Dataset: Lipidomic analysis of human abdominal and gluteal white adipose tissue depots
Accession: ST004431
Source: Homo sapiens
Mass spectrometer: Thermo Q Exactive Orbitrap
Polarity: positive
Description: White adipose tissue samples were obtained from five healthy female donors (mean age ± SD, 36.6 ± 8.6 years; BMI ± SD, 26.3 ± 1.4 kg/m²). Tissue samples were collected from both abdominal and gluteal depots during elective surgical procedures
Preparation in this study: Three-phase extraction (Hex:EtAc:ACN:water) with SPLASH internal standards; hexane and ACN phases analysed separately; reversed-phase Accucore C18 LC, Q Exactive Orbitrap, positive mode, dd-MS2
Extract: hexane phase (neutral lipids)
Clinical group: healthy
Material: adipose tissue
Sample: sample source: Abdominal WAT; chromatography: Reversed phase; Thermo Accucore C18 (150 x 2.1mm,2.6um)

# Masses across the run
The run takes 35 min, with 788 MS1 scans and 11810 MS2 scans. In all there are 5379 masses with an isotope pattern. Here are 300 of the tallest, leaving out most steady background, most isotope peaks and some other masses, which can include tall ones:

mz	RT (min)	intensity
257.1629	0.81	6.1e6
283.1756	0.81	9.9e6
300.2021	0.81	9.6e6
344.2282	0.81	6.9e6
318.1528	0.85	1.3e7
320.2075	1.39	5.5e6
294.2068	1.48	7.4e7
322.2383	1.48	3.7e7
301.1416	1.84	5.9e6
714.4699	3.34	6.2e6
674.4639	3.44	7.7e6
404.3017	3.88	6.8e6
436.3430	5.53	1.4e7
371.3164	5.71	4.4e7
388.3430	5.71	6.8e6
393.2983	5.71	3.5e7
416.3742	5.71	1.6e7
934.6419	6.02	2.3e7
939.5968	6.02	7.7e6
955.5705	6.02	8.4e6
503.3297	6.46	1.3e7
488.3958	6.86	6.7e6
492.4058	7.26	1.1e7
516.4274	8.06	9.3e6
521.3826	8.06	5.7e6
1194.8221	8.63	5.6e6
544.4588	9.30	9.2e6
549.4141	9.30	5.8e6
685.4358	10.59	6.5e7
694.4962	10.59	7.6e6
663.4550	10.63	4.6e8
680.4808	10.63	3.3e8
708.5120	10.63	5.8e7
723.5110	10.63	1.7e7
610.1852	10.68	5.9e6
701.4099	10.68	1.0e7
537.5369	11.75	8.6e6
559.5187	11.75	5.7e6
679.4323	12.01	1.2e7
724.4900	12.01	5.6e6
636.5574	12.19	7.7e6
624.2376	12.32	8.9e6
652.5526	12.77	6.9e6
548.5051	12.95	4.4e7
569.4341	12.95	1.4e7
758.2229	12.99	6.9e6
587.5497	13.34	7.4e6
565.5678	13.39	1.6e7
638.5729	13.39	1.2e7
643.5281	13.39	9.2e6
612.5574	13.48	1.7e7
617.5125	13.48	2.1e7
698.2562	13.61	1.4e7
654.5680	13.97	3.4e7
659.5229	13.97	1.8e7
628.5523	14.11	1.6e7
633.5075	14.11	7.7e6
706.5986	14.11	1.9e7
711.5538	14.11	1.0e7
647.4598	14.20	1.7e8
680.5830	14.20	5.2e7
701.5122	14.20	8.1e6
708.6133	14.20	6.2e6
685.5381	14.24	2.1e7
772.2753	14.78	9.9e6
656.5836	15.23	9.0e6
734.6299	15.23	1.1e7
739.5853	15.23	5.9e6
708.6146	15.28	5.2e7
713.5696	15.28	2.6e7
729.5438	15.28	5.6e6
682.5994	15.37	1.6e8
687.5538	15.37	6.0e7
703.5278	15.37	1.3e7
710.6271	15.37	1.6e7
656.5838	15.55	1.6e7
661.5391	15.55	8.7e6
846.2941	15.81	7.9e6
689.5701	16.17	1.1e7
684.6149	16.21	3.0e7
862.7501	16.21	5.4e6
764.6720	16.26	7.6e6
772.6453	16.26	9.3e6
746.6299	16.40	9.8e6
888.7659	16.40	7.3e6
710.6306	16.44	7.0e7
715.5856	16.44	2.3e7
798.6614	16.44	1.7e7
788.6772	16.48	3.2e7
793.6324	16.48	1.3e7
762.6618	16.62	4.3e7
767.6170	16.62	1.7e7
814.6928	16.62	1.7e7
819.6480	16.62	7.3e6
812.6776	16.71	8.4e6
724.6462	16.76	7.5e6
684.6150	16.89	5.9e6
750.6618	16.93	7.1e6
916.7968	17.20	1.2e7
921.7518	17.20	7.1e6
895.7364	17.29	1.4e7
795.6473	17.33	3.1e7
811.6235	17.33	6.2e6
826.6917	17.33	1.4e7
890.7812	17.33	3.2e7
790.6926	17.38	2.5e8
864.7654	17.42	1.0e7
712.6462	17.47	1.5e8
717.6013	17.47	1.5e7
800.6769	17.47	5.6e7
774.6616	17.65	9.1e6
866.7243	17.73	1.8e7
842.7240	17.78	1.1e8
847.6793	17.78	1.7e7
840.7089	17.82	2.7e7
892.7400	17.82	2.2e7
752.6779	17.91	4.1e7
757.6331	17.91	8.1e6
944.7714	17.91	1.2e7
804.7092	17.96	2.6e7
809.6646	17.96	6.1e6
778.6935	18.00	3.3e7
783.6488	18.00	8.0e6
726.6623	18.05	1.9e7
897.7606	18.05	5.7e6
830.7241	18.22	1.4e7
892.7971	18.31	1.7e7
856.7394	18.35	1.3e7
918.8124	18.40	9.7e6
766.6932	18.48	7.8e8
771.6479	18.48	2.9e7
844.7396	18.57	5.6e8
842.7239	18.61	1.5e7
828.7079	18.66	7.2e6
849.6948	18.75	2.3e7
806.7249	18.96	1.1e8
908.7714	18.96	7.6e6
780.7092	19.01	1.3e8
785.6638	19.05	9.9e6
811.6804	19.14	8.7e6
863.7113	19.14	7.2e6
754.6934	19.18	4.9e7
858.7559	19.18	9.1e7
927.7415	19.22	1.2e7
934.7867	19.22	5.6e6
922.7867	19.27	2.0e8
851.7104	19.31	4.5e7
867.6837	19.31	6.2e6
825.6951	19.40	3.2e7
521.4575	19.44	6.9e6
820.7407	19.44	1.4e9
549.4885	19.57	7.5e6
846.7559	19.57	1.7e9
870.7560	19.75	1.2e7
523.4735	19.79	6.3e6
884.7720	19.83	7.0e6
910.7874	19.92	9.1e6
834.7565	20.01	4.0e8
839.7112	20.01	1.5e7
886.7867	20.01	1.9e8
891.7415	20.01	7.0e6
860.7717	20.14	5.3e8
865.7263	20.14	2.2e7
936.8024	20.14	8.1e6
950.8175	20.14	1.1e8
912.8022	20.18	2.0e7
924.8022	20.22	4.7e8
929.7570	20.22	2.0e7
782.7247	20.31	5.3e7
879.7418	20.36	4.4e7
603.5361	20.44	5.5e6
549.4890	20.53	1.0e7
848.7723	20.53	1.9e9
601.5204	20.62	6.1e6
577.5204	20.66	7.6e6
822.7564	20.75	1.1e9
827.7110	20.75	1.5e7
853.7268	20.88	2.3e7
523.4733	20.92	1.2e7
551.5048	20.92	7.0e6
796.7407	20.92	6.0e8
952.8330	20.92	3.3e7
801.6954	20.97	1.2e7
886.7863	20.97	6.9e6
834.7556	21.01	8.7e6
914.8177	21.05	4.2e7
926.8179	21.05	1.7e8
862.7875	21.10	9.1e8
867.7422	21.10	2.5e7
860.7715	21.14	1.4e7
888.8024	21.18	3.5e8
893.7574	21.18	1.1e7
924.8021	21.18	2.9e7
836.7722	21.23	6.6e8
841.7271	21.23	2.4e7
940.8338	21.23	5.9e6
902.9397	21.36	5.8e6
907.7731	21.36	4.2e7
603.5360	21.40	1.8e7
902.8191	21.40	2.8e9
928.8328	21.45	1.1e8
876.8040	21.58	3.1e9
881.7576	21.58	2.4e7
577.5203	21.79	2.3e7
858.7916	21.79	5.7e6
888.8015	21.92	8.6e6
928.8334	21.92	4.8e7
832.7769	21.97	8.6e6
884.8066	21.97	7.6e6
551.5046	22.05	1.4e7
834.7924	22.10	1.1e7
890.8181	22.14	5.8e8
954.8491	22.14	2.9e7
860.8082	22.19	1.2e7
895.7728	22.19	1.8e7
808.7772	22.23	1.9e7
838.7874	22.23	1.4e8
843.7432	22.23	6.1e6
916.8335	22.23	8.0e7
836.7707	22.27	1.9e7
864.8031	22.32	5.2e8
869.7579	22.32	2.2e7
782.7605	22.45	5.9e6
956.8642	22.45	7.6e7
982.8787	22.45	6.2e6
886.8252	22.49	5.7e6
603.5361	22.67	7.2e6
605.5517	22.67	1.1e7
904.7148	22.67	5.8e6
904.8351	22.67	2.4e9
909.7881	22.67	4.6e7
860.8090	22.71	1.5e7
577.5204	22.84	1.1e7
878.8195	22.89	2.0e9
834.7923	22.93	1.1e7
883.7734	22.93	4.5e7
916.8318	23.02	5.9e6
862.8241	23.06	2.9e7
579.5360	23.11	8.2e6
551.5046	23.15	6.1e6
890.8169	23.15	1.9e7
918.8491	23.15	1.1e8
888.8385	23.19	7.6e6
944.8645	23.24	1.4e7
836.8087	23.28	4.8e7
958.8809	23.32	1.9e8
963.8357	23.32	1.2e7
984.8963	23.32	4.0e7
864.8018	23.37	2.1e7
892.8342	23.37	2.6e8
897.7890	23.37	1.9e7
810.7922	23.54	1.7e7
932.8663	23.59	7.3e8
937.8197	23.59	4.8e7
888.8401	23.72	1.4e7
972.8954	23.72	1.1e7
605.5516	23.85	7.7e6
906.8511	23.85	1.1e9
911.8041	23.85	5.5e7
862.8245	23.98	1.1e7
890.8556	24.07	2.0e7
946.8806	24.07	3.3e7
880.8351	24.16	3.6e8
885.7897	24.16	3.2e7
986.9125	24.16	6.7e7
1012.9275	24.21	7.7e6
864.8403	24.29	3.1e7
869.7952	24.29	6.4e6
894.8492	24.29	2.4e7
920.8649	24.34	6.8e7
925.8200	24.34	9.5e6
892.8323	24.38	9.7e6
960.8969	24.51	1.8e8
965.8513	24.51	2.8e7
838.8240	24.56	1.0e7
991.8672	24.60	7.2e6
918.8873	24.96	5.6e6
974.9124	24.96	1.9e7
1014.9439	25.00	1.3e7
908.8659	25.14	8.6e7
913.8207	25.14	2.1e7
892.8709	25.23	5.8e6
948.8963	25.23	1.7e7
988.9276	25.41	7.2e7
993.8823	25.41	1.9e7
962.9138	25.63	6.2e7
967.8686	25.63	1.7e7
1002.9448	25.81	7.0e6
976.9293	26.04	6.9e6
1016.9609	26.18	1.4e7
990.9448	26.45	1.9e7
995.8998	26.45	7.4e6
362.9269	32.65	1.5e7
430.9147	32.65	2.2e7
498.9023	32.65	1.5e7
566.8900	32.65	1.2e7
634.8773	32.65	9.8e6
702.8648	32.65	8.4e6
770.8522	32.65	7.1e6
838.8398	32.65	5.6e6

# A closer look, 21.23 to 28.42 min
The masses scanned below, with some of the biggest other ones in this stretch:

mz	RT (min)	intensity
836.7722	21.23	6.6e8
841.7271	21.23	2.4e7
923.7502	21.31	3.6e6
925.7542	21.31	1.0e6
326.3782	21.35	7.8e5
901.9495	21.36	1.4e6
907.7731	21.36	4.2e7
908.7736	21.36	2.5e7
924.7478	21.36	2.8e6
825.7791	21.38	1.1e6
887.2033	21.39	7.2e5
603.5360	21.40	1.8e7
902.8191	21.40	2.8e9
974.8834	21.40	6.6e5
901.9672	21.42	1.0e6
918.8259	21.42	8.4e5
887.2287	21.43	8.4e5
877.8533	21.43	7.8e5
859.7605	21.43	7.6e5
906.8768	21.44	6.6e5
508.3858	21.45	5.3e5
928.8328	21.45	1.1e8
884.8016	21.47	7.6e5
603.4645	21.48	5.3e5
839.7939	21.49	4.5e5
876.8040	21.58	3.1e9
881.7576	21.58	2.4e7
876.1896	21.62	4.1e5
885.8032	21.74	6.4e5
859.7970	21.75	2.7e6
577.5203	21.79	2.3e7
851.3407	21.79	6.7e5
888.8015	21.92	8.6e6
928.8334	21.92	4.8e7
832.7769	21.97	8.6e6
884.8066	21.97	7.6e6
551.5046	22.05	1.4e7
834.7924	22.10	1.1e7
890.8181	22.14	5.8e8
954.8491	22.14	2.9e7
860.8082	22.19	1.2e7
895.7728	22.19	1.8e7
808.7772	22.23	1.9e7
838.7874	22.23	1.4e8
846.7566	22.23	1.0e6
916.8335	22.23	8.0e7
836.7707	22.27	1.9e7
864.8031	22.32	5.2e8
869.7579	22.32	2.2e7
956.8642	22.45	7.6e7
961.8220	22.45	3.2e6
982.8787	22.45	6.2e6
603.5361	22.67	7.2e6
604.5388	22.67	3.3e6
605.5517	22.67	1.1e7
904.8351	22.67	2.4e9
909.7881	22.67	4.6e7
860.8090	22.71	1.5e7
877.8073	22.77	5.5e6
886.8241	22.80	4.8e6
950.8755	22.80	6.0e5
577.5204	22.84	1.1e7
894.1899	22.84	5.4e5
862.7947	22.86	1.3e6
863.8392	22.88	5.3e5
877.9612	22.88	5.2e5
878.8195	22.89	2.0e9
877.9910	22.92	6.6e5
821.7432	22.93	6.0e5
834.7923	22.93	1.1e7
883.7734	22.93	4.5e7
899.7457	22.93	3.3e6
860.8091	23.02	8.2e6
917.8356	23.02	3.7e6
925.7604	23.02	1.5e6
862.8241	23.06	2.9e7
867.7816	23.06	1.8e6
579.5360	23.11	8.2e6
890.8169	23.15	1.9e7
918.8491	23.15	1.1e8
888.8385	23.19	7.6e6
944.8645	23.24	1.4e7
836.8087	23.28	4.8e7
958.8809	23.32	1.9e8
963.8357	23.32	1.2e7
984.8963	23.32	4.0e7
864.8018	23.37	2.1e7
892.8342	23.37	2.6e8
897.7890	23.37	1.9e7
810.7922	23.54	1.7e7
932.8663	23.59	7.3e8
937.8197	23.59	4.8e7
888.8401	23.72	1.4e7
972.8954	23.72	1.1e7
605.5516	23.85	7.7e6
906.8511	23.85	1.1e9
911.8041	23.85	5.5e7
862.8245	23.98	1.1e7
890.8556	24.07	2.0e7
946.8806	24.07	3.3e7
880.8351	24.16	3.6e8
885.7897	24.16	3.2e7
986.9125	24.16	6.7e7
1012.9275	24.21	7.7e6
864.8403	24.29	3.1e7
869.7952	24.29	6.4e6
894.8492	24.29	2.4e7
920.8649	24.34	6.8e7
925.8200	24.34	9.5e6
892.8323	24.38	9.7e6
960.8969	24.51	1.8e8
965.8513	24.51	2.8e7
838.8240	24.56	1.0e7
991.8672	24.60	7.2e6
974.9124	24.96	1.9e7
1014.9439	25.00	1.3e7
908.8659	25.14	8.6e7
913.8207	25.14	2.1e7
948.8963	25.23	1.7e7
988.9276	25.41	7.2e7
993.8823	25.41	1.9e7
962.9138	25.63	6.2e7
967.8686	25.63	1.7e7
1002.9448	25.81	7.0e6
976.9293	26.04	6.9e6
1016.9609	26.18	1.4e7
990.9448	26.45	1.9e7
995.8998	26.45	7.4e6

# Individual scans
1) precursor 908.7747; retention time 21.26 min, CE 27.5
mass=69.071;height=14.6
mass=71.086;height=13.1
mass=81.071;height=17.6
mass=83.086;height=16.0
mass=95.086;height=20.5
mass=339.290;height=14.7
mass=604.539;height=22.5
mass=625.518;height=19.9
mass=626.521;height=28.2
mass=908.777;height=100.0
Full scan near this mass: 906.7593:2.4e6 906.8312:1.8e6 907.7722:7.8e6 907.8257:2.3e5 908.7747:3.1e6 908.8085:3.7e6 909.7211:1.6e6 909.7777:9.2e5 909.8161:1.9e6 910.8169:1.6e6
The ion is C57H104NaO6+. Confidence 0.94. Class: Glycerolipids. What was isolated is the M+1 isotope of that ion. The spectrum may be mixed.

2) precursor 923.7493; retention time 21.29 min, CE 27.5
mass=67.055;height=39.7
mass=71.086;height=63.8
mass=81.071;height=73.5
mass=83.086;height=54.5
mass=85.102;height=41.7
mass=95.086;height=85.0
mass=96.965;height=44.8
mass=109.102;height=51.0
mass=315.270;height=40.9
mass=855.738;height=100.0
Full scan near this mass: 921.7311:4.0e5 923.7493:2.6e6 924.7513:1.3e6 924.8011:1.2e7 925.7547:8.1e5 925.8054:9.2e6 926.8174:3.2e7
The ion is C57H104KO6+. Confidence 0.98. Class: Glycerolipids. Another ion of the same compound would help confirm this.
Peak assignments:
- 67.055 C5H7+
- 71.086 C5H11+
- 81.071 C6H9+
- 83.086 C6H11+
- 85.102 C6H13+
- 95.086 C7H11+
- 109.102 C8H13+
- 315.270 C22H35O+

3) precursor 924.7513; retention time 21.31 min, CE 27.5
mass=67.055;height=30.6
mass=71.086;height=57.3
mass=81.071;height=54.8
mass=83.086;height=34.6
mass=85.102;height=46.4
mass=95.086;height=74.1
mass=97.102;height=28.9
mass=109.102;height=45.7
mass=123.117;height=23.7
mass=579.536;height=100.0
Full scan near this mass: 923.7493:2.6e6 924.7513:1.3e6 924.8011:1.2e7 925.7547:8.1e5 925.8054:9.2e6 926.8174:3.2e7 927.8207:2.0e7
By mass alone: 109.102 C8H13+, 97.102 C7H13+, 95.086 C7H11+, 85.102 C6H13+, 83.086 C6H11+, 81.071 C6H9+, 71.086 C5H11+, 67.055 C5H7+. No formula scored well. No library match. The spectrum may be mixed.

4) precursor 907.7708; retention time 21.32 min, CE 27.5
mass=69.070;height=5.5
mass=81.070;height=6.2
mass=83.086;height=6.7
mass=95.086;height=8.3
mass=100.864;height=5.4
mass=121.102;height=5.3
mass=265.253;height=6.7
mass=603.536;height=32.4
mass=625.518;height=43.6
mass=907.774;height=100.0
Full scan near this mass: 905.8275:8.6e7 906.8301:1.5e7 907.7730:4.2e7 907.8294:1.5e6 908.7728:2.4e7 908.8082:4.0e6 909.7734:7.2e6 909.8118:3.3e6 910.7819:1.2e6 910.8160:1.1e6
Tentative: TG 54:3 (C57H104O6, [M+Na]+). Class: triacylglycerol.
Peak assignments:
- 69.070 C5H9+
- 81.070 C6H9+
- 83.086 C6H11+
- 95.086 C7H11+
- 265.253 C18H33O+
- 625.518 C39H70NaO4+
- 907.774 precursor

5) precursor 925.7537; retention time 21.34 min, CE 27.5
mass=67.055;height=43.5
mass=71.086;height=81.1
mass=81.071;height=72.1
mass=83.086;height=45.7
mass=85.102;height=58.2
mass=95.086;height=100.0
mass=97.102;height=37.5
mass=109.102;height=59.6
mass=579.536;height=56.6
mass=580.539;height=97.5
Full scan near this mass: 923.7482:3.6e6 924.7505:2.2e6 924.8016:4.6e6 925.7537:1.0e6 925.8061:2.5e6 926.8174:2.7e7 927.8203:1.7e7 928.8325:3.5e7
By mass alone: 109.102 C8H13+, 97.102 C7H13+, 95.086 C7H11+, 85.102 C6H13+, 83.086 C6H11+, 81.071 C6H9+, 71.086 C5H11+, 67.055 C5H7+. No formula scored well. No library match. The spectrum may be mixed.

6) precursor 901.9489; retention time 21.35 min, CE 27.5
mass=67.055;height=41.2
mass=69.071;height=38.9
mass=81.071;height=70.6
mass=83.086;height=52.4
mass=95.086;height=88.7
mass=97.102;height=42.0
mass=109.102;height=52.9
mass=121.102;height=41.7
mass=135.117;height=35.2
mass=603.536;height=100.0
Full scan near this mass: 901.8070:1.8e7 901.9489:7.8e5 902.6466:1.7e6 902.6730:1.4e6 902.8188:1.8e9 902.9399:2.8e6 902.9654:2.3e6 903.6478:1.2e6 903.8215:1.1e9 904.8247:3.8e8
By mass alone: 109.102 C8H13+, 97.102 C7H13+, 95.086 C7H11+, 83.086 C6H11+, 81.071 C6H9+, 69.071 C5H9+, 67.055 C5H7+. No formula scored well. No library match. The spectrum may be mixed.

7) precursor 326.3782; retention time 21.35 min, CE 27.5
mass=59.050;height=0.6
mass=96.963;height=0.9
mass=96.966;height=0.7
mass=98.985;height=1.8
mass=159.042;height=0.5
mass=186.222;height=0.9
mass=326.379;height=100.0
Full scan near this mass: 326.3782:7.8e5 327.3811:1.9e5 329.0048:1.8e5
Ion formula probably C22H48N+.

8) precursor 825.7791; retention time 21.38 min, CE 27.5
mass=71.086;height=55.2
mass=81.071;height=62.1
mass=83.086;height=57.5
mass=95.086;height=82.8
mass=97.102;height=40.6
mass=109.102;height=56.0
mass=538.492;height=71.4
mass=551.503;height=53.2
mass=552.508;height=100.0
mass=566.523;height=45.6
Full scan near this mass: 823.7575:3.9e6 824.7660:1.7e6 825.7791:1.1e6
By mass alone: 109.102 C8H13+, 97.102 C7H13+, 95.086 C7H11+, 83.086 C6H11+, 81.071 C6H9+, 71.086 C5H11+. No formula scored well. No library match.

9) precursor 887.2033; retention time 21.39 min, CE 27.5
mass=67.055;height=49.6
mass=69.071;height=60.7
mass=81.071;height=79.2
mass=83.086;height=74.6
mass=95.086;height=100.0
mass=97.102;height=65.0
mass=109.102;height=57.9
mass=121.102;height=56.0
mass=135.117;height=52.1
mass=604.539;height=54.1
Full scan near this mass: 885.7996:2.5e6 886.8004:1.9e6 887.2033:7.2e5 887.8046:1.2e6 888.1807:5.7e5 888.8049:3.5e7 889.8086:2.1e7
By mass alone: 109.102 C8H13+, 97.102 C7H13+, 95.086 C7H11+, 83.086 C6H11+, 81.071 C6H9+, 69.071 C5H9+, 67.055 C5H7+. No formula scored well. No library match. The spectrum may be mixed.

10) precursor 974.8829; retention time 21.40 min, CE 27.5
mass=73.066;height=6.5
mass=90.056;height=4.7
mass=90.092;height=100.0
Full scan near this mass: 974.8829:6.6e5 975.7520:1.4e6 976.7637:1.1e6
By mass alone: 90.092 C4H12NO+, 73.066 C4H9O+. No formula scored well. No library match.

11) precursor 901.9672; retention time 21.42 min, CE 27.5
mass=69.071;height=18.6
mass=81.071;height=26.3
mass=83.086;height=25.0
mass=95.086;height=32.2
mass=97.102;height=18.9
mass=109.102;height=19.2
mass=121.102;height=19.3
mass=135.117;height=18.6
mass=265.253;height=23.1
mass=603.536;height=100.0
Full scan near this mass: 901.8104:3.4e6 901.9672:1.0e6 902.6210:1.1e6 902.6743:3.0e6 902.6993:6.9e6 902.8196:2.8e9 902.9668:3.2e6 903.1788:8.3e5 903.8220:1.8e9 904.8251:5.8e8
By mass alone: 109.102 C8H13+, 97.102 C7H13+, 95.086 C7H11+, 83.086 C6H11+, 81.071 C6H9+, 69.071 C5H9+. No formula scored well. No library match. The spectrum may be mixed.

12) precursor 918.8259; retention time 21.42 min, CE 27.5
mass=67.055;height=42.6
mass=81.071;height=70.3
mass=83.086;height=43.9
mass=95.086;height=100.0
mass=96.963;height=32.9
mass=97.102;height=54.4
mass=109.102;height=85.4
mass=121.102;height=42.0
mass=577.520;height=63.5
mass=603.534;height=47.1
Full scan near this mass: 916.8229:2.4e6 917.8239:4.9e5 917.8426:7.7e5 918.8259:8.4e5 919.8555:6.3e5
By mass alone: 109.102 C8H13+, 97.102 C7H13+, 95.086 C7H11+, 83.086 C6H11+, 81.071 C6H9+, 67.055 C5H7+. No formula scored well. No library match.

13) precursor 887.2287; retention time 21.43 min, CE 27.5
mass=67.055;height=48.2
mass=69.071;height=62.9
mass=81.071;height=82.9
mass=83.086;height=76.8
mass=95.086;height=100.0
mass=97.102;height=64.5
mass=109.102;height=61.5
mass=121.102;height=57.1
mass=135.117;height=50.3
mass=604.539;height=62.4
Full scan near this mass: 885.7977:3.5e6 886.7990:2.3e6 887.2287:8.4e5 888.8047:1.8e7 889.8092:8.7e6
By mass alone: 109.102 C8H13+, 97.102 C7H13+, 95.086 C7H11+, 83.086 C6H11+, 81.071 C6H9+, 69.071 C5H9+, 67.055 C5H7+. No formula scored well. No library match. The spectrum may be mixed.

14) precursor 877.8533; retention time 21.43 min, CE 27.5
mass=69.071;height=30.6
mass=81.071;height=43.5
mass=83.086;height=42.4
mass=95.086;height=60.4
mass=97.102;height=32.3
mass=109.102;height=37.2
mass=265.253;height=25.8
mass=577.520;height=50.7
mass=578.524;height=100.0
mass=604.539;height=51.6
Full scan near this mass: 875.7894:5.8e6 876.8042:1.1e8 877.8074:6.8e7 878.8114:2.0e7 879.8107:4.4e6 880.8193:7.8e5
By mass alone: 109.102 C8H13+, 97.102 C7H13+, 95.086 C7H11+, 83.086 C6H11+, 81.071 C6H9+, 69.071 C5H9+. No formula scored well. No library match. The spectrum may be mixed.

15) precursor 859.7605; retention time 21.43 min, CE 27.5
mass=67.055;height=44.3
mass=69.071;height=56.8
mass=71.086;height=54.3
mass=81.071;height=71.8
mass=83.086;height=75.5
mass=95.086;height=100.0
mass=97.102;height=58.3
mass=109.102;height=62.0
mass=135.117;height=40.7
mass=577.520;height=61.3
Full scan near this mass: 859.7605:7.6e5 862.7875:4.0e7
By mass alone: 109.102 C8H13+, 97.102 C7H13+, 95.086 C7H11+, 83.086 C6H11+, 81.071 C6H9+, 71.086 C5H11+, 69.071 C5H9+, 67.055 C5H7+. No formula scored well. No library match.

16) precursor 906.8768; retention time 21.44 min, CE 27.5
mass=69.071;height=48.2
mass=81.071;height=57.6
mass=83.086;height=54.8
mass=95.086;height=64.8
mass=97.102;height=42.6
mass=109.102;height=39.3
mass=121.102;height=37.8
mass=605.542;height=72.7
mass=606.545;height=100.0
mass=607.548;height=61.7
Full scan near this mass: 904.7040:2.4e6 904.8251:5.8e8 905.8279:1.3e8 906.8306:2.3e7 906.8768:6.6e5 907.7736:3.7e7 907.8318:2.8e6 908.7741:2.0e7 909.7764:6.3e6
By mass alone: 109.102 C8H13+, 97.102 C7H13+, 95.086 C7H11+, 83.086 C6H11+, 81.071 C6H9+, 69.071 C5H9+. No formula scored well. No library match. The spectrum may be mixed.

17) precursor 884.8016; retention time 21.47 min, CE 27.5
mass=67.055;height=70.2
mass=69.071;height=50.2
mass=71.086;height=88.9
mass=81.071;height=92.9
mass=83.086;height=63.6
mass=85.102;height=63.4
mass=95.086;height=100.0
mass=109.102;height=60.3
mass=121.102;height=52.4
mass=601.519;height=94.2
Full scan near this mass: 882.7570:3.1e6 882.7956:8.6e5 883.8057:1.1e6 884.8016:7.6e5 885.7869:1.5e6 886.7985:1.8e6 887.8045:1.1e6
By mass alone: 109.102 C8H13+, 95.086 C7H11+, 85.102 C6H13+, 83.086 C6H11+, 81.071 C6H9+, 71.086 C5H11+, 69.071 C5H9+, 67.055 C5H7+. No formula scored well. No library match.

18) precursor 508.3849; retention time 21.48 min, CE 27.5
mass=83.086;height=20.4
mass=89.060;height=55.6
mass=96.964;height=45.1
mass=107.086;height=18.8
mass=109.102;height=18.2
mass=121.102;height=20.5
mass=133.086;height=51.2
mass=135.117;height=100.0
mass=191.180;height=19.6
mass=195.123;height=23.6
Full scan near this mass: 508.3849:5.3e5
Likely formula C26H50O8 ([M+NH4]+, ion C26H54NO8+). Confidence 0.77.
Peak assignments:
- 83.086 C6H11+
- 89.060 C4H9O2+
- 107.086 C8H11+
- 109.102 C8H13+
- 133.086 C6H13O3+
- 191.180 C14H23+
- 195.123 C8H19O5+

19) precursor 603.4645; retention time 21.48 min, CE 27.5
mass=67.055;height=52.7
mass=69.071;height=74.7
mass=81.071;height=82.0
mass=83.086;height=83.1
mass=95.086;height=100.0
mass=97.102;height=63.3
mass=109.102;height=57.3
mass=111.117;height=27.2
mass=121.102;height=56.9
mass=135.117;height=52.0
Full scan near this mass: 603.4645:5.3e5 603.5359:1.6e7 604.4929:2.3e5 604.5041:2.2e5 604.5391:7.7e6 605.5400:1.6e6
By mass alone: 111.117 C8H15+, 109.102 C8H13+, 97.102 C7H13+, 95.086 C7H11+, 83.086 C6H11+, 81.071 C6H9+, 69.071 C5H9+, 67.055 C5H7+. Tentative formulas, best first: C37H63O6+ 0.39. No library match. The spectrum may be mixed.

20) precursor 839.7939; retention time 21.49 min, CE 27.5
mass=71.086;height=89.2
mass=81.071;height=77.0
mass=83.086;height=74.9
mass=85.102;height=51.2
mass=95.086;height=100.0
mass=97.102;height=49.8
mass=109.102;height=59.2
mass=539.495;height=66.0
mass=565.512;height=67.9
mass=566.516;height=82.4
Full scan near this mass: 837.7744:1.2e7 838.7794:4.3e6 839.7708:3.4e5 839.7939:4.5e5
By mass alone: 109.102 C8H13+, 97.102 C7H13+, 95.086 C7H11+, 85.102 C6H13+, 83.086 C6H11+, 81.071 C6H9+, 71.086 C5H11+. No formula scored well. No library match.

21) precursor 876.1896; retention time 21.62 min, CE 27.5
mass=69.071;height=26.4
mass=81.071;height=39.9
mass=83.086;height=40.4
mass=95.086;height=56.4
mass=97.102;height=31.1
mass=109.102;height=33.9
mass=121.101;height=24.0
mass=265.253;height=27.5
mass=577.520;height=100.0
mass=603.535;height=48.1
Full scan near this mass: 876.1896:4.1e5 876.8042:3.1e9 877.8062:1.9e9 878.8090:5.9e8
By mass alone: 109.102 C8H13+, 97.102 C7H13+, 95.086 C7H11+, 83.086 C6H11+, 81.071 C6H9+, 69.071 C5H9+. No formula scored well. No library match. The spectrum may be mixed.

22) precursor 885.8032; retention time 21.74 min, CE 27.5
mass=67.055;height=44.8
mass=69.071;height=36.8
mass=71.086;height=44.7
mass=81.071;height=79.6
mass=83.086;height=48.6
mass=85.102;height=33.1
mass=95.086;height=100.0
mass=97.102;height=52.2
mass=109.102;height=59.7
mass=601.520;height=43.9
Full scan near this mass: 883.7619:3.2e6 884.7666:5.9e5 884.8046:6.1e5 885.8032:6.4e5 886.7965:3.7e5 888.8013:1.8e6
By mass alone: 109.102 C8H13+, 97.102 C7H13+, 95.086 C7H11+, 85.102 C6H13+, 83.086 C6H11+, 81.071 C6H9+, 71.086 C5H11+, 69.071 C5H9+, 67.055 C5H7+. No formula scored well. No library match.

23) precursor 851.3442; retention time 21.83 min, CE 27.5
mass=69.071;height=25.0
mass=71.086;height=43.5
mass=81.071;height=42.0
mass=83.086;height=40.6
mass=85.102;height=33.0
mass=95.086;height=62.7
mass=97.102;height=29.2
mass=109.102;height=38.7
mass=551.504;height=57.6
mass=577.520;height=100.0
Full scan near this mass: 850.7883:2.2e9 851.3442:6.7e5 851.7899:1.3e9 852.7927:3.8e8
By mass alone: 109.102 C8H13+, 97.102 C7H13+, 95.086 C7H11+, 85.102 C6H13+, 83.086 C6H11+, 81.071 C6H9+, 71.086 C5H11+, 69.071 C5H9+. No formula scored well. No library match. The spectrum may be mixed.

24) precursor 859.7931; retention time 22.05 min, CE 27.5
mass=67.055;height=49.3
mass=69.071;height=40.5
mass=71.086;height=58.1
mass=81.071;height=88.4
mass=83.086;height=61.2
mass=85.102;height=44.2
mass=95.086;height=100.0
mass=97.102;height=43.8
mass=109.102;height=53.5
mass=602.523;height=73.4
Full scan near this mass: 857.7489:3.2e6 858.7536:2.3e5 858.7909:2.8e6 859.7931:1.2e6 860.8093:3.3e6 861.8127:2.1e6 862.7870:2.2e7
Ion formula probably C55H104NO5+.

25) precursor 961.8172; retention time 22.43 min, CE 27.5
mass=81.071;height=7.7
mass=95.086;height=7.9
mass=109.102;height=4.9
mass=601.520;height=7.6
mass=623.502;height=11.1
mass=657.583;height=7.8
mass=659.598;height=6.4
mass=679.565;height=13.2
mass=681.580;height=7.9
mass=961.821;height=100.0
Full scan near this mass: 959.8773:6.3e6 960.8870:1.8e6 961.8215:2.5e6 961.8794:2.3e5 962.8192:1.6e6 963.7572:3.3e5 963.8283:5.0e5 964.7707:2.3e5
Ion formula probably C61H110NaO6+.
Peak assignments:
- 81.071 C6H9+
- 95.086 C7H11+
- 109.102 C8H13+
- 623.502 C39H68NaO4+
- 659.598 C41H80NaO4+
- 679.565 C43H76NaO4+
- 681.580 C43H78NaO4+
- 961.821 precursor

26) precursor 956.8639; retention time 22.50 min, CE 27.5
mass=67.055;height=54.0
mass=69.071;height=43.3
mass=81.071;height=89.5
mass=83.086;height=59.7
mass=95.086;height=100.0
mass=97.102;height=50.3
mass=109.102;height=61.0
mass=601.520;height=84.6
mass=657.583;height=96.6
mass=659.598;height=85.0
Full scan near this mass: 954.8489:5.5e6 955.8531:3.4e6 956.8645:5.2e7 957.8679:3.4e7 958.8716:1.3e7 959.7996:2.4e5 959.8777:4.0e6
Level 3: TG 58:4 | C61H110O6 | [M+NH4]+.
Peak assignments:
- 67.055 C5H7+
- 69.071 C5H9+
- 81.071 C6H9+
- 83.086 C6H11+
- 95.086 C7H11+
- 97.102 C7H13+
- 109.102 C8H13+
- 601.520 C39H69O4+
- 657.583 C43H77O4+
- 659.598 C43H79O4+

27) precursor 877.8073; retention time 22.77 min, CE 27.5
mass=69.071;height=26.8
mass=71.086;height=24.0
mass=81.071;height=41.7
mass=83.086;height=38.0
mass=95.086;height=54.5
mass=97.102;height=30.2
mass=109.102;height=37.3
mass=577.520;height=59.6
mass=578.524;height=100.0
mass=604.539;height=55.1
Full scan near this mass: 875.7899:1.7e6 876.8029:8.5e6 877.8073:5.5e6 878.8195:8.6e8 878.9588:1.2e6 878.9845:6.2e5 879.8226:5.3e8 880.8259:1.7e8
The ion is C55H106NO6+. Confidence 0.98. Class: Glycerolipids. What was isolated is the M+1 isotope of that ion.

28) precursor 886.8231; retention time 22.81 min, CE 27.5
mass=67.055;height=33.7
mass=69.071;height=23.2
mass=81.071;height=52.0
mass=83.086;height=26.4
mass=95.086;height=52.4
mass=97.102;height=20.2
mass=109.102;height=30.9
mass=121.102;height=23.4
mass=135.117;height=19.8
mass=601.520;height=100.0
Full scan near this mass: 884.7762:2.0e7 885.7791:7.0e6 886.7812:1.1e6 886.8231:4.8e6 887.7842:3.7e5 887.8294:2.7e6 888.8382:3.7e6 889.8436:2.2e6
Likely formula C57H104O5 ([M+NH4]+, ion C57H108NO5+). Confidence 0.74.
Peak assignments:
- 67.055 C5H7+
- 69.071 C5H9+
- 81.071 C6H9+
- 83.086 C6H11+
- 95.086 C7H11+
- 97.102 C7H13+
- 109.102 C8H13+
- 601.520 C39H69O4+

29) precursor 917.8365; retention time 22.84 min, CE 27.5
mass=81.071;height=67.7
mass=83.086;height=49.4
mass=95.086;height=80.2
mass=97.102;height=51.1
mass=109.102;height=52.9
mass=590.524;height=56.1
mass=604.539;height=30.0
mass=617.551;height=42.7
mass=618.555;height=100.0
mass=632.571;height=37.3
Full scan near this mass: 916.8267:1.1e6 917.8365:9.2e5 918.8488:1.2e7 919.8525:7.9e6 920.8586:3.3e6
The ion is C58H110NO6+. Confidence 0.97. Class: Glycerolipids. What was isolated is the M+1 isotope of that ion.

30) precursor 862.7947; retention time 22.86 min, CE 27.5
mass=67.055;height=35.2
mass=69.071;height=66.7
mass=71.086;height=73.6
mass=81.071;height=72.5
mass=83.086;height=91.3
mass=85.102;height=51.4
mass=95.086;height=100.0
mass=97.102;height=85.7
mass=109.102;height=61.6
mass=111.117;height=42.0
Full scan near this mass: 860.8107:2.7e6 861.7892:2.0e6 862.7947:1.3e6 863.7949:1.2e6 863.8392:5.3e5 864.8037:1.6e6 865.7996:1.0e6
Ion formula probably C55H105O6+.

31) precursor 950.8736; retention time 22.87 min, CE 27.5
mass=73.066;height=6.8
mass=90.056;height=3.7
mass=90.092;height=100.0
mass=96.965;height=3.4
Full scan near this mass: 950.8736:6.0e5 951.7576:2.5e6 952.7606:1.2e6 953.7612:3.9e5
By mass alone: 90.092 C4H12NO+, 73.066 C4H9O+. No formula scored well. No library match.

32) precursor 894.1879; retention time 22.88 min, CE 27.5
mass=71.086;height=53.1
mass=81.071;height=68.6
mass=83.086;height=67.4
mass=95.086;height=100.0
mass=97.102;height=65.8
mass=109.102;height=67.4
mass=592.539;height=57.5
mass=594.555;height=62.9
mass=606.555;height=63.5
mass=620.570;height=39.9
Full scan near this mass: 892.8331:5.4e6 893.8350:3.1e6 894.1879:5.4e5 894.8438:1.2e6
By mass alone: 109.102 C8H13+, 97.102 C7H13+, 95.086 C7H11+, 83.086 C6H11+, 81.071 C6H9+, 71.086 C5H11+. No formula scored well. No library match. The spectrum may be mixed.

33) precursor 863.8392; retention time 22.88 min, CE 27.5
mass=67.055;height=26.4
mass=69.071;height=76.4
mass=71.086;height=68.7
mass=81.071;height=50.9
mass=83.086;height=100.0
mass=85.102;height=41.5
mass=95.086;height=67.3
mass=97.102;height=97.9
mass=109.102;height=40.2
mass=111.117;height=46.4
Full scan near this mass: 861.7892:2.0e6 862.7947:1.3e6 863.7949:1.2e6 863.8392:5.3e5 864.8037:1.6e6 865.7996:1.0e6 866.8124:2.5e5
By mass alone: 111.117 C8H15+, 109.102 C8H13+, 97.102 C7H13+, 95.086 C7H11+, 85.102 C6H13+, 83.086 C6H11+, 81.071 C6H9+, 71.086 C5H11+, 69.071 C5H9+, 67.055 C5H7+. No formula scored well. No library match. The spectrum may be mixed.

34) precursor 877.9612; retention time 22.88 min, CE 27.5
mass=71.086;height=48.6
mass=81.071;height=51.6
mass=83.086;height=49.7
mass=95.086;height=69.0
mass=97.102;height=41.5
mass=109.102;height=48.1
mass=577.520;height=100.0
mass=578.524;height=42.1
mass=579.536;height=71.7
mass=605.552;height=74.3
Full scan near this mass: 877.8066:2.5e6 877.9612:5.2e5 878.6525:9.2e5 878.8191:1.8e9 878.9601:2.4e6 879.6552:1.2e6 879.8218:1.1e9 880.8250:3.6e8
By mass alone: 109.102 C8H13+, 97.102 C7H13+, 95.086 C7H11+, 83.086 C6H11+, 81.071 C6H9+, 71.086 C5H11+. No formula scored well. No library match. The spectrum may be mixed.

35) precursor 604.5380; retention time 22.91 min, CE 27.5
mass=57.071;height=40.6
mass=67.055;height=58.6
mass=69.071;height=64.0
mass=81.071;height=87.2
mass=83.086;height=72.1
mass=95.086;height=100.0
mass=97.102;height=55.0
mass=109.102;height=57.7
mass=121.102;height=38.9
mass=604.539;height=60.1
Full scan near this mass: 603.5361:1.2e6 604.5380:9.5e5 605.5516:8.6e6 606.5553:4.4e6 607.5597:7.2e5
By mass alone: 109.102 C8H13+, 97.102 C7H13+, 95.086 C7H11+, 83.086 C6H11+, 81.071 C6H9+, 69.071 C5H9+, 67.055 C5H7+. No formula scored well. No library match.

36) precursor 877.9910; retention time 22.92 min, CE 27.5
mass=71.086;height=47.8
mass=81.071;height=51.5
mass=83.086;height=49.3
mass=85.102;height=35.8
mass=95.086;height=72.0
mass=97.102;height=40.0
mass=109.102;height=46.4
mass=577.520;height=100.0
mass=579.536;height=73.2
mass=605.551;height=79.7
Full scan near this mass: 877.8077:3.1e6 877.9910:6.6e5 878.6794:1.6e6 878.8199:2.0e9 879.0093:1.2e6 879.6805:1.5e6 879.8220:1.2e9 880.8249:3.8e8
By mass alone: 109.102 C8H13+, 97.102 C7H13+, 95.086 C7H11+, 85.102 C6H13+, 83.086 C6H11+, 81.071 C6H9+, 71.086 C5H11+. No formula scored well. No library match. The spectrum may be mixed.

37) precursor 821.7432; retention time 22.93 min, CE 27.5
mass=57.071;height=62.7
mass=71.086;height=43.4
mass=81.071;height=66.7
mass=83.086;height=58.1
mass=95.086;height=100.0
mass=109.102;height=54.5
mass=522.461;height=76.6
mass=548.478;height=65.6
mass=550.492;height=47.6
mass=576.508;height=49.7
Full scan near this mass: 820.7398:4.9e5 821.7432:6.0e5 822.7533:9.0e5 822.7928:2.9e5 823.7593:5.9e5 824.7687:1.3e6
Ion formula probably C51H98NO6+.

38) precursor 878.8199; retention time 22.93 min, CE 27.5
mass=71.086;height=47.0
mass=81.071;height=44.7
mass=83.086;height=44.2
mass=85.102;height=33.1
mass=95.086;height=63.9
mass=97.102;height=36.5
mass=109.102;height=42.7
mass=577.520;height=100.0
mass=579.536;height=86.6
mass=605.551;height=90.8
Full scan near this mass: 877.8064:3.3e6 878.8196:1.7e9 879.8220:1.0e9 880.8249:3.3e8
Lipid: TG 52:1 (C55H104O6, [M+NH4]+).
Peak assignments:
- 71.086 C5H11+
- 81.071 C6H9+
- 83.086 C6H11+
- 85.102 C6H13+
- 95.086 C7H11+
- 97.102 C7H13+
- 109.102 C8H13+
- 577.520 C37H69O4+
- 579.536 C37H71O4+
- 605.551 C39H73O4+

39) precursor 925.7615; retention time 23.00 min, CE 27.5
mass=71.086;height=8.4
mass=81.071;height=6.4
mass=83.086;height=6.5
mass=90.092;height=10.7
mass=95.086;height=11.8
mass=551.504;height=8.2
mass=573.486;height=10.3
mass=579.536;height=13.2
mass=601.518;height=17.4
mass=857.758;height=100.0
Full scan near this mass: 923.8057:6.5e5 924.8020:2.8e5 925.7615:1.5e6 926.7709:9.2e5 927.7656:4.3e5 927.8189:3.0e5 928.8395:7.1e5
The ion is C57H106KO6+. Another ion of the same compound would help confirm this.

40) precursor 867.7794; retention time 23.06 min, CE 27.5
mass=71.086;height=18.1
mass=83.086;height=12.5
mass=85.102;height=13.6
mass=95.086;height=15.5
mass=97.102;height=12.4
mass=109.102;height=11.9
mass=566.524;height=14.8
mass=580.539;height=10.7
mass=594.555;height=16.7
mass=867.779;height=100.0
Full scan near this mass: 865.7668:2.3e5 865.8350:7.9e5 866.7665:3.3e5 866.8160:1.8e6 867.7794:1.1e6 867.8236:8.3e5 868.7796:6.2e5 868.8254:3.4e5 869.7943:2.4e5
Ion formula probably C55H104NaO5+.
Peak assignments:
- 71.086 C5H11+
- 83.086 C6H11+
- 85.102 C6H13+
- 95.086 C7H11+
- 97.102 C7H13+
- 109.102 C8H13+
- 867.779 precursor

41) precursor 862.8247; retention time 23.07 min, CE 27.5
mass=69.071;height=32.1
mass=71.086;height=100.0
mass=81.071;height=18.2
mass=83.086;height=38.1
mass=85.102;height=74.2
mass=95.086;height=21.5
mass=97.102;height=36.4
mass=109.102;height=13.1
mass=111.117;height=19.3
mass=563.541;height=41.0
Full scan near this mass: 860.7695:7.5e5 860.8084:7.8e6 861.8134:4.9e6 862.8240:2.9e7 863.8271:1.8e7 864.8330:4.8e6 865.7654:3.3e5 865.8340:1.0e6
Ion formula probably C55H108NO5+.
Peak assignments:
- 69.071 C5H9+
- 71.086 C5H11+
- 81.071 C6H9+
- 83.086 C6H11+
- 85.102 C6H13+
- 95.086 C7H11+
- 97.102 C7H13+
- 109.102 C8H13+
- 111.117 C8H15+
- 563.541 C37H71O3+

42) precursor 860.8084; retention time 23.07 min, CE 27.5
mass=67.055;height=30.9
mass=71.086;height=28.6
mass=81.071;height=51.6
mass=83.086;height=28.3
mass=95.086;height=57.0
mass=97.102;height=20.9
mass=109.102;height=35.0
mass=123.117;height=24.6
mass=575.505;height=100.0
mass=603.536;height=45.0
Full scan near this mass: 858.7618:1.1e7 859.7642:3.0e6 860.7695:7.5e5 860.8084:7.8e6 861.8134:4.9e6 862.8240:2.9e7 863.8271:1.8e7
Likely formula C55H102O5 ([M+NH4]+, ion C55H106NO5+). Confidence 0.81.
Peak assignments:
- 67.055 C5H7+
- 71.086 C5H11+
- 81.071 C6H9+
- 83.086 C6H11+
- 95.086 C7H11+
- 97.102 C7H13+
- 109.102 C8H13+
- 575.505 C37H67O4+
- 603.536 C39H71O4+

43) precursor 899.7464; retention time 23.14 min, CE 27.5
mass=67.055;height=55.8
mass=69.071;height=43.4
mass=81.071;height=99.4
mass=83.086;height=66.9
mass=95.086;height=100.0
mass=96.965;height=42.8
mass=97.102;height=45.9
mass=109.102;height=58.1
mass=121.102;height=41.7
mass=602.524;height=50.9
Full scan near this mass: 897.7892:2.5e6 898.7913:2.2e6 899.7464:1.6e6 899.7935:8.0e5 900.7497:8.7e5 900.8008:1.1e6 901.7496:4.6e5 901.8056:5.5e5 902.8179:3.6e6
This mass peaks at the same time as that of scan 38, and together they fit one molecule, C55H104O6, as [M+NH4]+ there and [M+K]+ here. So this ion is probably C55H104KO6+.
Peak assignments:
- 67.055 C5H7+
- 69.071 C5H9+
- 81.071 C6H9+
- 83.086 C6H11+
- 95.086 C7H11+
- 97.102 C7H13+
- 109.102 C8H13+

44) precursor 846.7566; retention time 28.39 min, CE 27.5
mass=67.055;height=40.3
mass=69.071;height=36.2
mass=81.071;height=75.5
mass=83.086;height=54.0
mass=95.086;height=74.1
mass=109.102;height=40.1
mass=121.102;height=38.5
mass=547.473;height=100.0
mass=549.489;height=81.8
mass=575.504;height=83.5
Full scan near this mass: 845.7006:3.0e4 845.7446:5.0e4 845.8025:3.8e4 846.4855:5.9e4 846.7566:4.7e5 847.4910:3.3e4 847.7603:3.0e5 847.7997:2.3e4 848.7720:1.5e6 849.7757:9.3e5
Likely formula C53H96O6 ([M+NH4]+, ion C53H100NO6+). Confidence 0.99. Class: Glycerolipids.
Peak assignments:
- 67.055 C5H7+
- 69.071 C5H9+
- 81.071 C6H9+
- 83.086 C6H11+
- 95.086 C7H11+
- 109.102 C8H13+
- 547.473 C35H63O4+
- 549.489 C35H65O4+
- 575.504 C37H67O4+

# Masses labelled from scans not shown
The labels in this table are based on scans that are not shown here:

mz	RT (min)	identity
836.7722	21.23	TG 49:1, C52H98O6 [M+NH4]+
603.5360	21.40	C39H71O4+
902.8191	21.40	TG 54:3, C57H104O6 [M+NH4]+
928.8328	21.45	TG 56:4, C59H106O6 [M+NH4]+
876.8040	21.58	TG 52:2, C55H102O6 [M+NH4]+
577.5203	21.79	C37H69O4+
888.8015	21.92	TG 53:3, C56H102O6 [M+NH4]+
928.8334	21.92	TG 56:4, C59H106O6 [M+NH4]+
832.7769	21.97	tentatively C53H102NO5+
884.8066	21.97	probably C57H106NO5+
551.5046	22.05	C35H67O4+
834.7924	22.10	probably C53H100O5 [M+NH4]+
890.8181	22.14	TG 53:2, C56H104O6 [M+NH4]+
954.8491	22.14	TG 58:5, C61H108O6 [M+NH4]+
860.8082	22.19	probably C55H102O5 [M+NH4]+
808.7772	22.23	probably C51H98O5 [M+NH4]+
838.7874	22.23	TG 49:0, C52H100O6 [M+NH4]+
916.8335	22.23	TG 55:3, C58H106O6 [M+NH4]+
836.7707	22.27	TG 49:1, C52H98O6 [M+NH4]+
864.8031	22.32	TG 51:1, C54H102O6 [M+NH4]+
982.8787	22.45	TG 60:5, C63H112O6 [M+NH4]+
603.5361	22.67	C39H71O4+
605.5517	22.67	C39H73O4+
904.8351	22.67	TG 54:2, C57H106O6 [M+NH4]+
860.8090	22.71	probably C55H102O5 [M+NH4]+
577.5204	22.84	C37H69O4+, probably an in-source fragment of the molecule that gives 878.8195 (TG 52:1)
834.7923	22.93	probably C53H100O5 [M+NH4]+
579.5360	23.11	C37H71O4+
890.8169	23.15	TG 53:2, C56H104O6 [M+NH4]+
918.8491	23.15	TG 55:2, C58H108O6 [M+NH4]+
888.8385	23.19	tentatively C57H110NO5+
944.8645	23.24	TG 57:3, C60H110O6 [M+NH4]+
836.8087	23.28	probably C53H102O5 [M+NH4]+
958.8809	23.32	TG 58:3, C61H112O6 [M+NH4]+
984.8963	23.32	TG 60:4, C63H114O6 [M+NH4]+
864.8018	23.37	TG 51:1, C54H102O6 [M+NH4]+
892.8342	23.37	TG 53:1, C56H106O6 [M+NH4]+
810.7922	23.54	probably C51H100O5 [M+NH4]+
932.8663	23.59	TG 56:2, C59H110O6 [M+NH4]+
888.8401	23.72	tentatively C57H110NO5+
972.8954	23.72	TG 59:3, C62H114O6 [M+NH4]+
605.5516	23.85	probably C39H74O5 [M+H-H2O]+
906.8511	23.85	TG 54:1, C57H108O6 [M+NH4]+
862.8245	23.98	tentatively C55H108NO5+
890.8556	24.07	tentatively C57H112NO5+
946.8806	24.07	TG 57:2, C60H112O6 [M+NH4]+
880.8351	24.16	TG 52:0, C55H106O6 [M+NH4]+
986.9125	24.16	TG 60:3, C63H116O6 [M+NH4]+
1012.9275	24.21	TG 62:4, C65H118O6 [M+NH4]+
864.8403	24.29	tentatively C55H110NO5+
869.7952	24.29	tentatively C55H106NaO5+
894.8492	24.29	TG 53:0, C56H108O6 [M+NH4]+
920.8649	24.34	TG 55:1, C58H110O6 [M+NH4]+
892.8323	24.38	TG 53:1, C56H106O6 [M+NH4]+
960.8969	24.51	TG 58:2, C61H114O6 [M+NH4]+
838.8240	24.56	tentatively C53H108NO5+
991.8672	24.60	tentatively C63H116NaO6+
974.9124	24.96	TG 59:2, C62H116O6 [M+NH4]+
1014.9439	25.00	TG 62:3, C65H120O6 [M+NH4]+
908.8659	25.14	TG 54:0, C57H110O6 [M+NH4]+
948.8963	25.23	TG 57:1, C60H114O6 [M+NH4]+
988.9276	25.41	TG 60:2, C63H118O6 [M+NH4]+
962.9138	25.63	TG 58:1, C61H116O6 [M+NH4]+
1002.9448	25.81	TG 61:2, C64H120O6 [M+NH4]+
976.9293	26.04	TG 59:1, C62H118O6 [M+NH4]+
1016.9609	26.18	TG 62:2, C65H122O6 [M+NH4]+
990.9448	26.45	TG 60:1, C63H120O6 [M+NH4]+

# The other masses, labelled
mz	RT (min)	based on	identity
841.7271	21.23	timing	probably [M+Na]+ of the molecule that gives 836.7722 (TG 49:1)
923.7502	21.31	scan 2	probably C57H104KO6+
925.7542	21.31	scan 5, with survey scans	probably an isotope peak of 923.7502
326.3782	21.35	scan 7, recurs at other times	tentatively C22H48N+ (perhaps background, or a peak's tail)
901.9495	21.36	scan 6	unknown
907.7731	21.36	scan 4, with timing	probably [M+Na]+ of the molecule that gives 902.8191 (TG 54:3)
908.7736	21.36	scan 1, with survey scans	probably an isotope peak of 907.7731
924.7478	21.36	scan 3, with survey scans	probably an isotope peak of 923.7502
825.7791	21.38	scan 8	unknown
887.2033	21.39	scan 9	unknown
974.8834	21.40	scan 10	unknown
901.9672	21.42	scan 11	unknown
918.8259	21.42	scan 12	unknown
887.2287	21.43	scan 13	unknown
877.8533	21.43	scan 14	unknown
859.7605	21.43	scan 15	unknown
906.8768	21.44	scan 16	unknown
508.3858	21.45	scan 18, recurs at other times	probably C26H50O8 [M+NH4]+ (perhaps background, or a peak's tail)
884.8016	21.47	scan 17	unknown
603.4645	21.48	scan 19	unknown
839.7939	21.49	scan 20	unknown
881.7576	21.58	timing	probably [M+Na]+ of the molecule that gives 876.8040 (TG 52:2)
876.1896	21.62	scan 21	unknown
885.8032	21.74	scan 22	unknown
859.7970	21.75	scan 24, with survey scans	probably an isotope peak of 858.7916
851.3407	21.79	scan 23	unknown
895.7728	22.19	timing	probably [M+Na]+ of the molecule that gives 890.8181 (TG 53:2)
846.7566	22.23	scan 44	probably C53H96O6 [M+NH4]+
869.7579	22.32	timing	probably [M+Na]+ of the molecule that gives 864.8031 (TG 51:1)
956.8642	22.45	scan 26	TG 58:4, C61H110O6 [M+NH4]+
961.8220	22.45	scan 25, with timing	probably [M+Na]+ of the molecule that gives 956.8642 (TG 58:4)
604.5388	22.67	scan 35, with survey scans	probably an isotope peak of 603.5361
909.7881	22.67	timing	probably [M+Na]+ of the molecule that gives 904.8351 (TG 54:2)
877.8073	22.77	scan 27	perhaps an isotope peak of C55H106NO6+
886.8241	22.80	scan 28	probably C57H104O5 [M+NH4]+
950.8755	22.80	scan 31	unknown
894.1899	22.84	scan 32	unknown
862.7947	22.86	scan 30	perhaps an isotope peak of C55H105O6+
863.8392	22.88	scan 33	unknown
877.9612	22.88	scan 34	unknown
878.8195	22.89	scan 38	TG 52:1, C55H104O6 [M+NH4]+
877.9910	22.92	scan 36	unknown
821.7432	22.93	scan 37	perhaps an isotope peak of C51H98NO6+
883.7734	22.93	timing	probably [M+Na]+ of the molecule that gives 878.8195 (TG 52:1)
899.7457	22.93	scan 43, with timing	probably [M+K]+ of the molecule that gives 878.8195 (TG 52:1)
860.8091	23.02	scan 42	probably C55H102O5 [M+NH4]+
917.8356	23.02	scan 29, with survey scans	probably an isotope peak of 916.8318
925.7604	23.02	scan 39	probably C57H106KO6+
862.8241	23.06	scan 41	tentatively C55H108NO5+
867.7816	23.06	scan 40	tentatively C55H104NaO5+
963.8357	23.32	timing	probably [M+Na]+ of the molecule that gives 958.8809 (TG 58:3)
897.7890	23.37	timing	probably [M+Na]+ of the molecule that gives 892.8342 (TG 53:1)
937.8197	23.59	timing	probably [M+Na]+ of the molecule that gives 932.8663 (TG 56:2)
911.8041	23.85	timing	probably [M+Na]+ of the molecule that gives 906.8511 (TG 54:1)
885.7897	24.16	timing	probably [M+Na]+ of the molecule that gives 880.8351 (TG 52:0)
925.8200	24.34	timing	probably [M+Na]+ of the molecule that gives 920.8649 (TG 55:1)
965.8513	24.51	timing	probably [M+Na]+ of the molecule that gives 960.8969 (TG 58:2)
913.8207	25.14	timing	probably [M+Na]+ of the molecule that gives 908.8659 (TG 54:0)
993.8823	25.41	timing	probably [M+Na]+ of the molecule that gives 988.9276 (TG 60:2)
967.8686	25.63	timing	probably [M+Na]+ of the molecule that gives 962.9138 (TG 58:1)
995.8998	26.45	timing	probably [M+Na]+ of the molecule that gives 990.9448 (TG 60:1)

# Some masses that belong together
- At 21.23 min, 2 masses probably come from one molecule, TG 49:1 (C52H98O6): 836.7722 [M+NH4]+ and 841.7271 [M+Na]+.
- At 21.40 min, 2 masses probably come from one molecule, TG 54:3 (C57H104O6): 902.8191 [M+NH4]+ and 907.7731 [M+Na]+.
- At 21.58 min, 2 masses probably come from one molecule, TG 52:2 (C55H102O6): 876.8040 [M+NH4]+ and 881.7576 [M+Na]+.
- At 22.14 min, 2 masses probably come from one molecule, TG 53:2 (C56H104O6): 890.8181 [M+NH4]+ and 895.7728 [M+Na]+.
- At 22.32 min, 2 masses probably come from one molecule, TG 51:1 (C54H102O6): 864.8031 [M+NH4]+ and 869.7579 [M+Na]+.
- At 22.45 min, 2 masses probably come from one molecule, TG 58:4 (C61H110O6): 956.8642 [M+NH4]+ and 961.8220 [M+Na]+.
- At 22.67 min, 2 masses probably come from one molecule, TG 54:2 (C57H106O6): 904.8351 [M+NH4]+ and 909.7881 [M+Na]+.
- At 22.89 min, 4 masses probably come from one molecule, TG 52:1 (C55H104O6): 878.8195 [M+NH4]+, 883.7734 [M+Na]+, 899.7457 [M+K]+ and 577.5204 fragment.
- At 23.32 min, 2 masses probably come from one molecule, TG 58:3 (C61H112O6): 958.8809 [M+NH4]+ and 963.8357 [M+Na]+.
- At 23.37 min, 2 masses probably come from one molecule, TG 53:1 (C56H106O6): 892.8342 [M+NH4]+ and 897.7890 [M+Na]+.
- At 23.59 min, 2 masses probably come from one molecule, TG 56:2 (C59H110O6): 932.8663 [M+NH4]+ and 937.8197 [M+Na]+.
- At 23.85 min, 2 masses probably come from one molecule, TG 54:1 (C57H108O6): 906.8511 [M+NH4]+ and 911.8041 [M+Na]+.
- At 24.16 min, 2 masses probably come from one molecule, TG 52:0 (C55H106O6): 880.8351 [M+NH4]+ and 885.7897 [M+Na]+.
- At 24.34 min, 2 masses probably come from one molecule, TG 55:1 (C58H110O6): 920.8649 [M+NH4]+ and 925.8200 [M+Na]+.
- At 24.51 min, 2 masses probably come from one molecule, TG 58:2 (C61H114O6): 960.8969 [M+NH4]+ and 965.8513 [M+Na]+.
- At 25.14 min, 2 masses probably come from one molecule, TG 54:0 (C57H110O6): 908.8659 [M+NH4]+ and 913.8207 [M+Na]+.
- At 25.41 min, 2 masses probably come from one molecule, TG 60:2 (C63H118O6): 988.9276 [M+NH4]+ and 993.8823 [M+Na]+.
- At 25.63 min, 2 masses probably come from one molecule, TG 58:1 (C61H116O6): 962.9138 [M+NH4]+ and 967.8686 [M+Na]+.
- At 26.45 min, 2 masses probably come from one molecule, TG 60:1 (C63H120O6): 990.9448 [M+NH4]+ and 995.8998 [M+Na]+.